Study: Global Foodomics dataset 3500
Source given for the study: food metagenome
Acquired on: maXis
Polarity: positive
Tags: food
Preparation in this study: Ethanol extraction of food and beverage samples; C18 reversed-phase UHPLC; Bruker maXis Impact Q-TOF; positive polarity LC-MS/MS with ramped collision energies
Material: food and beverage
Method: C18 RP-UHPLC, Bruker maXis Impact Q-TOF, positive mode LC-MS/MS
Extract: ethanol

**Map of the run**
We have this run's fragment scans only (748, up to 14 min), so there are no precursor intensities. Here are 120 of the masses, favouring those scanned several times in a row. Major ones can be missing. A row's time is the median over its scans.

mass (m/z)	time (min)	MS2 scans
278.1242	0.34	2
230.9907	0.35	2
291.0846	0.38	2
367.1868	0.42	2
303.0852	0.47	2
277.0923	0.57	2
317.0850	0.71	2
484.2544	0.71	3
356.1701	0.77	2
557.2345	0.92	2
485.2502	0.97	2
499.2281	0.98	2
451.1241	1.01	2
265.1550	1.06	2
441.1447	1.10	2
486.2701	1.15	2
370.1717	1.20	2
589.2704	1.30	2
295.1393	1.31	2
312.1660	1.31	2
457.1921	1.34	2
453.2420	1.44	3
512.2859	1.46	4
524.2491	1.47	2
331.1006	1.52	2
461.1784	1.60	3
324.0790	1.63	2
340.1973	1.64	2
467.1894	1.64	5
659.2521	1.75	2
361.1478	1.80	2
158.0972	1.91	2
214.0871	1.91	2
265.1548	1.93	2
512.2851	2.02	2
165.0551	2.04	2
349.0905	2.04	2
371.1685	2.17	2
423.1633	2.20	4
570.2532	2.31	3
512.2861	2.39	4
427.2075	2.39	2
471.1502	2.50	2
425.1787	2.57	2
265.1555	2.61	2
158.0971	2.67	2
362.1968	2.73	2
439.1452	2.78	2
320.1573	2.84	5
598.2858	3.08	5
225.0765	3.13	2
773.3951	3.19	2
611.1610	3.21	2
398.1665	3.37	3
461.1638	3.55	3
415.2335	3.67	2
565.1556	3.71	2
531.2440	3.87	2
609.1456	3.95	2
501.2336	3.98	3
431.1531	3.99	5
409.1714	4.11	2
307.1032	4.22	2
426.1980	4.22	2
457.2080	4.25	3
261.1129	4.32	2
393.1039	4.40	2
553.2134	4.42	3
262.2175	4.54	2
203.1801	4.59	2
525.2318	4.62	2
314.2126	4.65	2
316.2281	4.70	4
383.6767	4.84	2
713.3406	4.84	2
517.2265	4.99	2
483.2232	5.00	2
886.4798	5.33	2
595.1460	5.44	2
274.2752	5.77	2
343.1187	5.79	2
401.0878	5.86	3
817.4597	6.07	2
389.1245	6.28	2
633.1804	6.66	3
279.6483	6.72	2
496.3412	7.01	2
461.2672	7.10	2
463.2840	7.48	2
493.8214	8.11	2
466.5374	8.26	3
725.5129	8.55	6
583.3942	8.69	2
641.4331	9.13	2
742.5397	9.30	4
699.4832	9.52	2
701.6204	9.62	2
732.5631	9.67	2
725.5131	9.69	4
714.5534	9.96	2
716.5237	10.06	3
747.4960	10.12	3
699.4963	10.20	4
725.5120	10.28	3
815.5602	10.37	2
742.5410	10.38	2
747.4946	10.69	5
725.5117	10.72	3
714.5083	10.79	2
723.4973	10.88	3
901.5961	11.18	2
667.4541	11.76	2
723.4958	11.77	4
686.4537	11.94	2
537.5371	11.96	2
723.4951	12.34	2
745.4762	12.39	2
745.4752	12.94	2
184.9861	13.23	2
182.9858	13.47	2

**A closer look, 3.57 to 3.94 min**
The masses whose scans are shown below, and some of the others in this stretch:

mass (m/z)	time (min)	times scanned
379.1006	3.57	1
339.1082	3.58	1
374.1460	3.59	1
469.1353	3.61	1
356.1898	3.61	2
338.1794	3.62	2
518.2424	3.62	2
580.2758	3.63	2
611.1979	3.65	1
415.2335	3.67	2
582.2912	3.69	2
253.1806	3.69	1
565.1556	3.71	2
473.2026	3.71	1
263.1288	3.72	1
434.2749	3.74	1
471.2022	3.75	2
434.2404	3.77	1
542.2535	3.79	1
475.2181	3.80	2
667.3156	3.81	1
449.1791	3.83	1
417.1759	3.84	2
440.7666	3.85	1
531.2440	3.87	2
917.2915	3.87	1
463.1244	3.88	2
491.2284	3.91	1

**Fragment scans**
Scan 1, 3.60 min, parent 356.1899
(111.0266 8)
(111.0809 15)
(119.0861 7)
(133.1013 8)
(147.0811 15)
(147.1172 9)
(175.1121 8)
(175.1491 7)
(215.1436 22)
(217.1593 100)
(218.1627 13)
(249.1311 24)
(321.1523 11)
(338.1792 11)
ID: Composition C18H30NO4S+; not identified further. Estimated probability 0.93.
Fragment ions: 111.0266: C6H7S+; 111.0809: C7H11O+; 119.0861: C9H11+; 133.1013: C10H13+; 147.0811: C10H11O+; 147.1172: C11H15+; 175.1121: C12H15O+ loss of C6H15NO3S; 175.1491: C13H19+ loss of C5H11NO4S; 215.1436: C15H19O+; 217.1593: C15H21O+ loss of C3H9NO3S; 249.1311: C15H21OS+ loss of C3H9NO3; 321.1523: C18H25O3S+ loss of H2O + NH3; 338.1792: C18H28NO3S+ loss of H2O

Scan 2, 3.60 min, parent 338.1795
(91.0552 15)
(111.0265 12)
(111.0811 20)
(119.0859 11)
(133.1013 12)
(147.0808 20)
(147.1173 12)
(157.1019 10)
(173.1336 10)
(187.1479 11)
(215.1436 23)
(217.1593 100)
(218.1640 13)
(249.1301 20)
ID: Composition C18H28NO3S+; not identified further. Estimated probability 0.98.
Fragment ions: 91.0552: C7H7+; 111.0265: C6H7S+; 111.0811: C7H11O+; 119.0859: C9H11+; 133.1013: C10H13+; 147.0808: C10H11O+ loss of C8H17NO2S; 147.1173: C11H15+ loss of C7H13NO3S; 157.1019: C12H13+ loss of C6H15NO3S; 173.1336: C13H17+ loss of C5H11NO3S; 187.1479: C14H19+ loss of C4H9NO3S; 215.1436: C15H19O+ loss of C3H9NO2S; 217.1593: C15H21O+ loss of C3H7NO2S

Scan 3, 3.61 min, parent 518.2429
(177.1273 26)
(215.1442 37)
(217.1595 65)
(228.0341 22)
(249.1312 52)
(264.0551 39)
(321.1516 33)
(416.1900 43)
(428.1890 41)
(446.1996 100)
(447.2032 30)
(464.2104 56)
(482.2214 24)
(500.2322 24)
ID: Neutral losses: H2O to 500.2322, 2 H2O to 482.2214, 3 H2O to 464.2104.

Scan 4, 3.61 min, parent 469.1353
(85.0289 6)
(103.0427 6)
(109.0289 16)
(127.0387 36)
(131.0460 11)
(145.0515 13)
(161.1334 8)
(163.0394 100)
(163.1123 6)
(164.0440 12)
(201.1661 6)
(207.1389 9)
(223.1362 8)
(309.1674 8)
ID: Likely formula C21H24O12 ([M+H]+, ion C21H25O12+). Estimated probability 0.93. Likely class: Saccharolipids.
Fragment ions: 85.0289: C4H5O2+; 109.0289: C6H5O2+; 127.0387: C6H7O3+; 161.1334: C12H17+; 163.0394: C9H7O3+; 163.1123: C11H15O+; 207.1389: C13H19O2+
Possible structures for C21H24O12 [M+H]+ (probability): CC(O)(CC(=O)O)CC(=O)OCC1OC(Oc2ccc3ccc(=O)oc3c2)C(O)C(O)C1O (in silico), p=0.22; other, p=0.78

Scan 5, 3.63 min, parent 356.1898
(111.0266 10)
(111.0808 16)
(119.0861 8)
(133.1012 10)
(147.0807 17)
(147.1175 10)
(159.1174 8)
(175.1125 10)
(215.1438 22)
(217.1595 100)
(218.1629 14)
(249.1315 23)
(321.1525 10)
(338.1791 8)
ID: Composition C18H30NO4S+; not identified further. Estimated probability 0.93.
Fragment ions: 111.0266: C6H7S+; 111.0808: C7H11O+; 119.0861: C9H11+; 133.1012: C10H13+; 147.0807: C10H11O+; 147.1175: C11H15+; 159.1174: C12H15+ loss of C6H15NO4S; 175.1125: C12H15O+ loss of C6H15NO3S; 215.1438: C15H19O+; 217.1595: C15H21O+ loss of C3H9NO3S; 249.1315: C15H21OS+ loss of C3H9NO3; 321.1525: C18H25O3S+ loss of H2O + NH3; 338.1791: C18H28NO3S+ loss of H2O

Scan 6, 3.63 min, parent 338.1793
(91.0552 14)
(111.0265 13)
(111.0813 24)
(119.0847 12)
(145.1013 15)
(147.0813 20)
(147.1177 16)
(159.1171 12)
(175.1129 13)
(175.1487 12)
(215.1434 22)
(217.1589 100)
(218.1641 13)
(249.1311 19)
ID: Composition C18H28NO3S+; not identified further. Estimated probability 0.98.
Fragment ions: 91.0552: C7H7+; 111.0265: C6H7S+; 111.0813: C7H11O+; 145.1013: C11H13+ loss of C7H15NO3S; 147.0813: C10H11O+ loss of C8H17NO2S; 147.1177: C11H15+ loss of C7H13NO3S; 159.1171: C12H15+ loss of C6H13NO3S; 175.1129: C12H15O+ loss of C6H13NO2S; 175.1487: C13H19+ loss of C5H9NO3S; 215.1434: C15H19O+ loss of C3H9NO2S; 217.1589: C15H21O+ loss of C3H7NO2S; 249.1311: C15H21OS+ loss of C3H7NO2

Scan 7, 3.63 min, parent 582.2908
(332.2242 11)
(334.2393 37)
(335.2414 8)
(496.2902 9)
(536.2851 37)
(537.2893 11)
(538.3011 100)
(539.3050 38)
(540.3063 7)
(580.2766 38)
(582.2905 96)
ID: Neutral losses: CO2 to 538.3011, CH2O2 to 536.2851.

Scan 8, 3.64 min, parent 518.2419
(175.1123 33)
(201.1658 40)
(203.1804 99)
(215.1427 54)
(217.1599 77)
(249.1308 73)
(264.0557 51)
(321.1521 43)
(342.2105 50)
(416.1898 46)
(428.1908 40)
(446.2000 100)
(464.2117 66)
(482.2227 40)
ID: Neutral losses: 2 H2O to 482.2227, 3 H2O to 464.2117, C6H8O6 to 342.2105.

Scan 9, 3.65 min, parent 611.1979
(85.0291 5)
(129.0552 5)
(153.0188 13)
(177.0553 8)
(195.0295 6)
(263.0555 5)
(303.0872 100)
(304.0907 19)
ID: Tentatively Hesperidin, COc1ccc(C2CC(=O)c3c(O)cc(OC4OC(COC5OC(C)C(O)C(O)C5O)C(O)C(O)C4O)cc3O2)cc1O or a related isomer (C28H34O15, [M+H]+). Estimated probability 0.52. Likely class: Flavonoids.
Fragment ions: 85.0291: C4H5O2+; 129.0552: C6H9O3+; 153.0188: C7H5O4+; 177.0553: C10H9O3+; 195.0295: C9H7O5+; 263.0555: C13H11O6+; 303.0872: C16H15O6+

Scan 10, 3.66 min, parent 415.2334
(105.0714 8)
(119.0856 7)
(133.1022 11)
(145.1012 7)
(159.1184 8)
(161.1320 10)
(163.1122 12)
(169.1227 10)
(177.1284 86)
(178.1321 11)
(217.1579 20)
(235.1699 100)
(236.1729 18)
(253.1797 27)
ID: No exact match. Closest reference: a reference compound, CC(=O)CCC1=C(C)C(OC2OC(CO)C(O)C(O)C2O)C(O)CC1(C)C ([M+H]+ 389.2170), shifted by +26.0157 (+C2H2). Likely C21H34O8, observed as [M+H]+. The scaffold is a hypothesis.
Fragment ions: 119.0856: C9H11+; 133.1022: C10H13+; 145.1012: C11H13+; 163.1122: C11H15O+; 177.1284: C12H17O+; 235.1699: C15H23O2+ loss of C6H12O6; 253.1797: C15H25O3+ loss of C6H10O5

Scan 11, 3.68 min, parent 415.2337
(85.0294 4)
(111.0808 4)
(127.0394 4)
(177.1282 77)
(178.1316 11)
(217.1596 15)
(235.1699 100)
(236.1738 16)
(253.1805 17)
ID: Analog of 3,5,5-Trimethyl-4-[3-(beta-D-glucopyranosyloxy)butyl]-2-cyclohexene-1-one (CC1=CC(=O)CC(C)(C)C1CCC(C)OC1OC(CO)C(O)C(O)C1O); mass difference +42.0106, +C2H2O. Ion C21H35O8+, neutral C21H34O8. The scaffold is a hypothesis.
Fragment ions: 85.0294: C4H5O2+; 111.0808: C7H11O+; 127.0394: C6H7O3+; 177.1282: C12H17O+; 217.1596: C15H21O+ loss of C6H14O7; 235.1699: C15H23O2+ loss of C6H12O6; 253.1805: C15H25O3+ loss of C6H10O5

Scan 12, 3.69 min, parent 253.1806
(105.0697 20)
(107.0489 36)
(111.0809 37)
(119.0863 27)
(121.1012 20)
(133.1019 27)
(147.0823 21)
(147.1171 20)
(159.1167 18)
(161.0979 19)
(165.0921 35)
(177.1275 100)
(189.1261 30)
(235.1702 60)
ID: Composition C15H25O3+; not identified further. Estimated probability 1.00.
Fragment ions: 105.0697: C8H9+ loss of C7H16O3; 107.0489: C7H7O+ loss of C8H18O2; 111.0809: C7H11O+ loss of C8H14O2; 119.0863: C9H11+ loss of C6H14O3; 121.1012: C9H13+ loss of C6H12O3; 133.1019: C10H13+ loss of C5H12O3; 147.1171: C11H15+ loss of C4H10O3; 159.1167: C12H15+; 165.0921: C10H13O2+ loss of C5H12O; 177.1275: C12H17O+ loss of C3H8O2; 235.1702: C15H23O2+ loss of H2O

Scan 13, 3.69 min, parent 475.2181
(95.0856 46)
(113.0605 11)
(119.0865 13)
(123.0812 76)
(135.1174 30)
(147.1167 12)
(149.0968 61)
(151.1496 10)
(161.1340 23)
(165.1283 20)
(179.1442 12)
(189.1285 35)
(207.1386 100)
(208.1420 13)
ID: Likely formula C22H34O11 ([M+H]+, ion C22H35O11+). This scan alone may not settle the call. Estimated probability 0.72.
Fragment ions: 95.0856: C7H11+; 113.0605: C6H9O2+; 119.0865: C9H11+; 123.0812: C8H11O+; 135.1174: C10H15+; 147.1167: C11H15+; 149.0968: C10H13O+; 151.1496: C11H19+; 161.1340: C12H17+; 165.1283: C11H17O+; 179.1442: C12H19O+; 189.1285: C13H17O+; 207.1386: C13H19O2+

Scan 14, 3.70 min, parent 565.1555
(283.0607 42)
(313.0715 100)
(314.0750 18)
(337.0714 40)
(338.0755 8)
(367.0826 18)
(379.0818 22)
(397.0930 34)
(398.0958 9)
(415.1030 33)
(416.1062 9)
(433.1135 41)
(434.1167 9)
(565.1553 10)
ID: Likely formula C26H28O14 ([M+H]+, ion C26H29O14+). Estimated probability 0.95.
Fragment ions: 283.0607: C16H11O5+; 313.0715: C17H13O6+; 337.0714: C19H13O6+; 367.0826: C20H15O7+ loss of C6H14O7; 397.0930: C21H17O8+ loss of C5H12O6; 415.1030: C21H19O9+ loss of C5H10O5; 433.1135: C21H21O10+ loss of C5H8O4; 565.1553: C26H29O14+ precursor
Possible structures for C26H28O14 [M+H]+ (probability): O=c1cc(-c2ccc(O)cc2)oc2c(C3OC(CO)C(O)C(O)C3OC3OCC(O)C(O)C3O)c(O)cc(O)c12, p=0.34; Isovitexin 2''-O-arabinoside, O=c1cc(-c2ccc(O)cc2)oc2cc(O)c(C3OC(CO)C(O)C(O)C3OC3OCC(O)C(O)C3O)c(O)c12, p=0.13; other, p=0.53

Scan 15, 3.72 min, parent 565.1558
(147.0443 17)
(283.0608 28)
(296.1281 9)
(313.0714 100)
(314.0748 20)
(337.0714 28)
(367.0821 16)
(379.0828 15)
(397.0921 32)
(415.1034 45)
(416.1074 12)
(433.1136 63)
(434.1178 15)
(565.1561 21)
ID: Likely formula C26H28O14 ([M+H]+, ion C26H29O14+). Estimated probability 0.98. Likely class: Flavonoids.
Fragment ions: 147.0443: C9H7O2+; 283.0608: C16H11O5+; 313.0714: C17H13O6+; 337.0714: C19H13O6+; 367.0821: C20H15O7+ loss of C6H14O7; 397.0921: C21H17O8+ loss of C5H12O6; 415.1034: C21H19O9+ loss of C5H10O5; 433.1136: C21H21O10+ loss of C5H8O4; 565.1561: C26H29O14+ precursor
Possible structures for C26H28O14 [M+H]+ (probability): Isovitexin 2''-O-arabinoside, O=c1cc(-c2ccc(O)cc2)oc2cc(O)c(C3OC(CO)C(O)C(O)C3OC3OCC(O)C(O)C3O)c(O)c12, p=0.10; O=c1cc(-c2ccc(O)cc2)oc2c(C3OC(CO)C(O)C(O)C3OC3OCC(O)C(O)C3O)c(O)cc(O)c12, p=0.06; O=c1cc(-c2ccc(O)cc2)oc2c(C3OC(CO)C(O)C(O)C3OC3OC(CO)C(O)C3O)c(O)cc(O)c12, p=0.04; other, p=0.80

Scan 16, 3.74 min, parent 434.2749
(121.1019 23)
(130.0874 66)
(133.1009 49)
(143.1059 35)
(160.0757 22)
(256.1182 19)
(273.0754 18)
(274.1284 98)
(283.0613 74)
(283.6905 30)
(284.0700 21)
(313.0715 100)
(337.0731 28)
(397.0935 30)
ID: By mass alone: 133.1009 C10H13+, 130.0874 C6H12NO2+, 121.1019 C9H13+.

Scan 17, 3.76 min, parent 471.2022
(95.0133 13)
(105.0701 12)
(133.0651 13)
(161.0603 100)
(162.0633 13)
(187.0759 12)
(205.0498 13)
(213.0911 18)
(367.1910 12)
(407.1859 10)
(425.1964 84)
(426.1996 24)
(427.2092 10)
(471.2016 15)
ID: Level 3: C26H30O8 | [M+H]+ | Limonin or isomer | CC1(C)OC2CC(=O)OCC23C1CC(=O)C1(C)C3CCC2(C)C(c3ccoc3)OC(=O)C3OC321. Class: Prenol lipids.
Fragment ions: 95.0133: C5H3O2+; 105.0701: C8H9+; 133.0651: C9H9O+; 161.0603: C10H9O2+; 187.0759: C12H11O2+; 205.0498: C11H9O4+; 213.0911: C14H13O2+; 367.1910: C23H27O4+ loss of C3H4O4; 407.1859: C25H27O5+ loss of CH2O2 + H2O; 425.1964: C25H29O6+ loss of CH2O2; 471.2016: C26H31O8+ precursor

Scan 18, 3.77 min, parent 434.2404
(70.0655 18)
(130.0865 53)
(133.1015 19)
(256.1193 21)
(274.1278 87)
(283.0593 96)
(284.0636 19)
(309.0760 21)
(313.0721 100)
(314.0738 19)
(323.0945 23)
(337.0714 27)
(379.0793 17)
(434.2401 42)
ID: Best ion formula, uncertain: C20H36NO9+. This scan alone may not settle the call. Some main peaks are unassigned, so the spectrum may be mixed.

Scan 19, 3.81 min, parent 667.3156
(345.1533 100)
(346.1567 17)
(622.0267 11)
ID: Likely formula C14H26O8 ([2M+Na]+, ion C28H52NaO16+). Another ion of the same compound would help confirm this. Estimated probability 0.72.
Fragment ions: 345.1533: C14H26NaO8+

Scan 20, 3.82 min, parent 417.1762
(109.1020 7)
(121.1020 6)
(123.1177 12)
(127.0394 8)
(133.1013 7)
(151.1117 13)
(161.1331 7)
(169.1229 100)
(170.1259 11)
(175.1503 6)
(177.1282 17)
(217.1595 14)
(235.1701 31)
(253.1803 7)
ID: Composition C19H29O10+; not identified further. This scan alone may not settle the call. Estimated probability 0.96.
Fragment ions: 109.1020: C8H13+; 121.1020: C9H13+; 123.1177: C9H15+; 127.0394: C6H7O3+; 133.1013: C10H13+; 151.1117: C10H15O+; 161.1331: C12H17+; 169.1229: C10H17O2+; 177.1282: C12H17O+; 217.1595: C15H21O+; 235.1701: C15H23O2+ loss of C4H6O8; 253.1803: C15H25O3+ loss of C4H4O7

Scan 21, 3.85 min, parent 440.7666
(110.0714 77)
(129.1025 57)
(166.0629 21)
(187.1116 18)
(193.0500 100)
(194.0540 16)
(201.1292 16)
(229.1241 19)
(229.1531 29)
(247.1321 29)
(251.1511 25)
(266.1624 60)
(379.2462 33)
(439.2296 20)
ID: By mass alone: 110.0714 C5H8N3+.

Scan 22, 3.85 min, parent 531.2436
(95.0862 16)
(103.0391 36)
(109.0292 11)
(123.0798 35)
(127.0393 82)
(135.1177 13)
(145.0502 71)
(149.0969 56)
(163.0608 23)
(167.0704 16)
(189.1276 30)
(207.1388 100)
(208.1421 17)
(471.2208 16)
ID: Likely formula C25H38O12 ([M+H]+, ion C25H39O12+). Estimated probability 0.78.
Fragment ions: 95.0862: C7H11+; 103.0391: C4H7O3+; 109.0292: C6H5O2+; 127.0393: C6H7O3+; 135.1177: C10H15+; 145.0502: C6H9O4+; 149.0969: C10H13O+; 163.0608: C6H11O5+; 167.0704: C9H11O3+; 189.1276: C13H17O+; 207.1388: C13H19O2+

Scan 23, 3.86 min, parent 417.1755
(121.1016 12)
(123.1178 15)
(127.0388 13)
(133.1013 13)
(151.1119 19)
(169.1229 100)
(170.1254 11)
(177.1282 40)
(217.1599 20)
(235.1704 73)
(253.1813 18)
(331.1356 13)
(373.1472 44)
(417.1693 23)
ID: Composition C19H29O10+; not identified further. This scan alone may not settle the call. Estimated probability 0.94.
Fragment ions: 121.1016: C9H13+; 123.1178: C9H15+; 127.0388: C6H7O3+; 133.1013: C10H13+; 151.1119: C10H15O+; 169.1229: C10H17O2+; 177.1282: C12H17O+; 217.1599: C15H21O+; 235.1704: C15H23O2+ loss of C4H6O8; 253.1813: C15H25O3+ loss of C4H4O7

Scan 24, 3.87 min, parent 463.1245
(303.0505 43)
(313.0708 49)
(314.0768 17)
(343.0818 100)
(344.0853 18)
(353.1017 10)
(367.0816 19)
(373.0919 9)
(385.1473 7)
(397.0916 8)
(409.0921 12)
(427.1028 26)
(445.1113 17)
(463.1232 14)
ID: Composition C22H23O11+; not identified further. Estimated probability 1.00. Likely class: Flavonoids.
Fragment ions: 303.0505: C15H11O7+ loss of C7H12O4; 313.0708: C17H13O6+ loss of C5H10O5; 343.0818: C18H15O7+ loss of C4H8O4; 353.1017: C20H17O6+ loss of C2H6O5; 367.0816: C20H15O7+; 373.0919: C19H17O8+ loss of C3H6O3; 397.0916: C21H17O8+; 409.0921: C22H17O8+ loss of 3 H2O; 427.1028: C22H19O9+ loss of 2 H2O; 463.1232: C22H23O11+ precursor

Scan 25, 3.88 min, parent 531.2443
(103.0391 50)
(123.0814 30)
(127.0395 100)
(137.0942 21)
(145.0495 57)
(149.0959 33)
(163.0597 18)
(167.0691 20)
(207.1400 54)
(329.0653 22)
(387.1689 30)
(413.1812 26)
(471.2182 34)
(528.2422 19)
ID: Best ion formula, uncertain: C25H39O12+. Estimated probability 0.81.
Fragment ions: 103.0391: C4H7O3+; 123.0814: C8H11O+; 127.0395: C6H7O3+; 145.0495: C6H9O4+; 149.0959: C10H13O+; 413.1812: C20H29O9+ loss of C5H10O3
Possible structures for C25H38O12 [M+H]+ (probability): CC1=CC(=O)CC(C)(C)C1(O)C=CC(C)OC1OC(COC(=O)CC(C)(O)CC(=O)O)C(O)C(O)C1O, p=0.38; CC(C)Cc1ccc(C(C)C(=O)OC2OC(CO)C(OC3OC(CO)C(O)C(O)C3O)C(O)C2O)cc1, p=0.05; other, p=0.57

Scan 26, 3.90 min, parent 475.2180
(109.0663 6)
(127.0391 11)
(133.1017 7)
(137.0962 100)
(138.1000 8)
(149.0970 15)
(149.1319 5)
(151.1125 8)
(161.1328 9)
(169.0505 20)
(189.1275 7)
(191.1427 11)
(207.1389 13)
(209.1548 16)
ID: Best ion formula, uncertain: C22H35O11+. Estimated probability 0.83.
Fragment ions: 127.0391: C6H7O3+; 133.1017: C10H13+; 137.0962: C9H13O+; 149.0970: C10H13O+; 151.1125: C10H15O+; 161.1328: C12H17+; 169.0505: C8H9O4+; 189.1275: C13H17O+; 207.1389: C13H19O2+; 209.1548: C13H21O2+

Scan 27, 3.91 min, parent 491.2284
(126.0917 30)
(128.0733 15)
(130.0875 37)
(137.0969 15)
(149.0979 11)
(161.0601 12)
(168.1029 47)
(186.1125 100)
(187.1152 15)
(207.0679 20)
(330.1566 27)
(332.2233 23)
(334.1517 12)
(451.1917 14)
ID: By mass alone: 137.0969 C9H13O+, 130.0875 C6H12NO2+.

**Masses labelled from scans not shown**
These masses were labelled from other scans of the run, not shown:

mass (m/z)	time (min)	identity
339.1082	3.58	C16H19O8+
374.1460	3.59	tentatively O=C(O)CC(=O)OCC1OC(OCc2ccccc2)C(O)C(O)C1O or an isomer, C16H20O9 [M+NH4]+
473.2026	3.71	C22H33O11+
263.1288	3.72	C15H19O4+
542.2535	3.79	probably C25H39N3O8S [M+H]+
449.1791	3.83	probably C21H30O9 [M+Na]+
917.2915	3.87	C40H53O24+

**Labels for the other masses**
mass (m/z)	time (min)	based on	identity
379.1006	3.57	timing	probably [M+Na]+ of the molecule that gives 374.1460 (tentatively O=C(O)CC(=O)OCC1OC(OCc2ccccc2)C(O)C(O)C1O or an isomer)
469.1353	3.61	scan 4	probably C21H24O12 [M+H]+
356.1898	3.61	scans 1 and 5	C18H30NO4S+
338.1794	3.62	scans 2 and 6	C18H28NO3S+
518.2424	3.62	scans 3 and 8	unlabelled
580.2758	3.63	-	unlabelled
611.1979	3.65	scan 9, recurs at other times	tentatively Hesperidin or an isomer, C28H34O15 [M+H]+ (perhaps background, or a peak's tail)
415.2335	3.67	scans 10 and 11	probably C21H34O8 [M+H]+
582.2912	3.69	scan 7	unlabelled
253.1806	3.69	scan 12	C15H25O3+
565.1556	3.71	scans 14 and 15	probably C26H28O14 [M+H]+
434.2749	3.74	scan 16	unlabelled
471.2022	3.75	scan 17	tentatively Limonin or an isomer, C26H30O8 [M+H]+
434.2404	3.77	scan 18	tentatively C20H36NO9+ (the spectrum may be mixed)
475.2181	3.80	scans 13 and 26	probably C22H34O11 [M+H]+
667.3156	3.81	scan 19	probably C14H26O8 [2M+Na]+
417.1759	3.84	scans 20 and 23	probably C19H29O10+
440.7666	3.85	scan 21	unlabelled
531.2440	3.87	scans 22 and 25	probably C25H38O12 [M+H]+
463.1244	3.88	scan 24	C22H23O11+
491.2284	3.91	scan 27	unlabelled

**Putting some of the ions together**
- At 3.59 min, 2 masses probably come from one molecule, tentatively O=C(O)CC(=O)OCC1OC(OCc2ccccc2)C(O)C(O)C1O or an isomer (C16H20O9): 374.1460 [M+NH4]+ and 379.1006 [M+Na]+.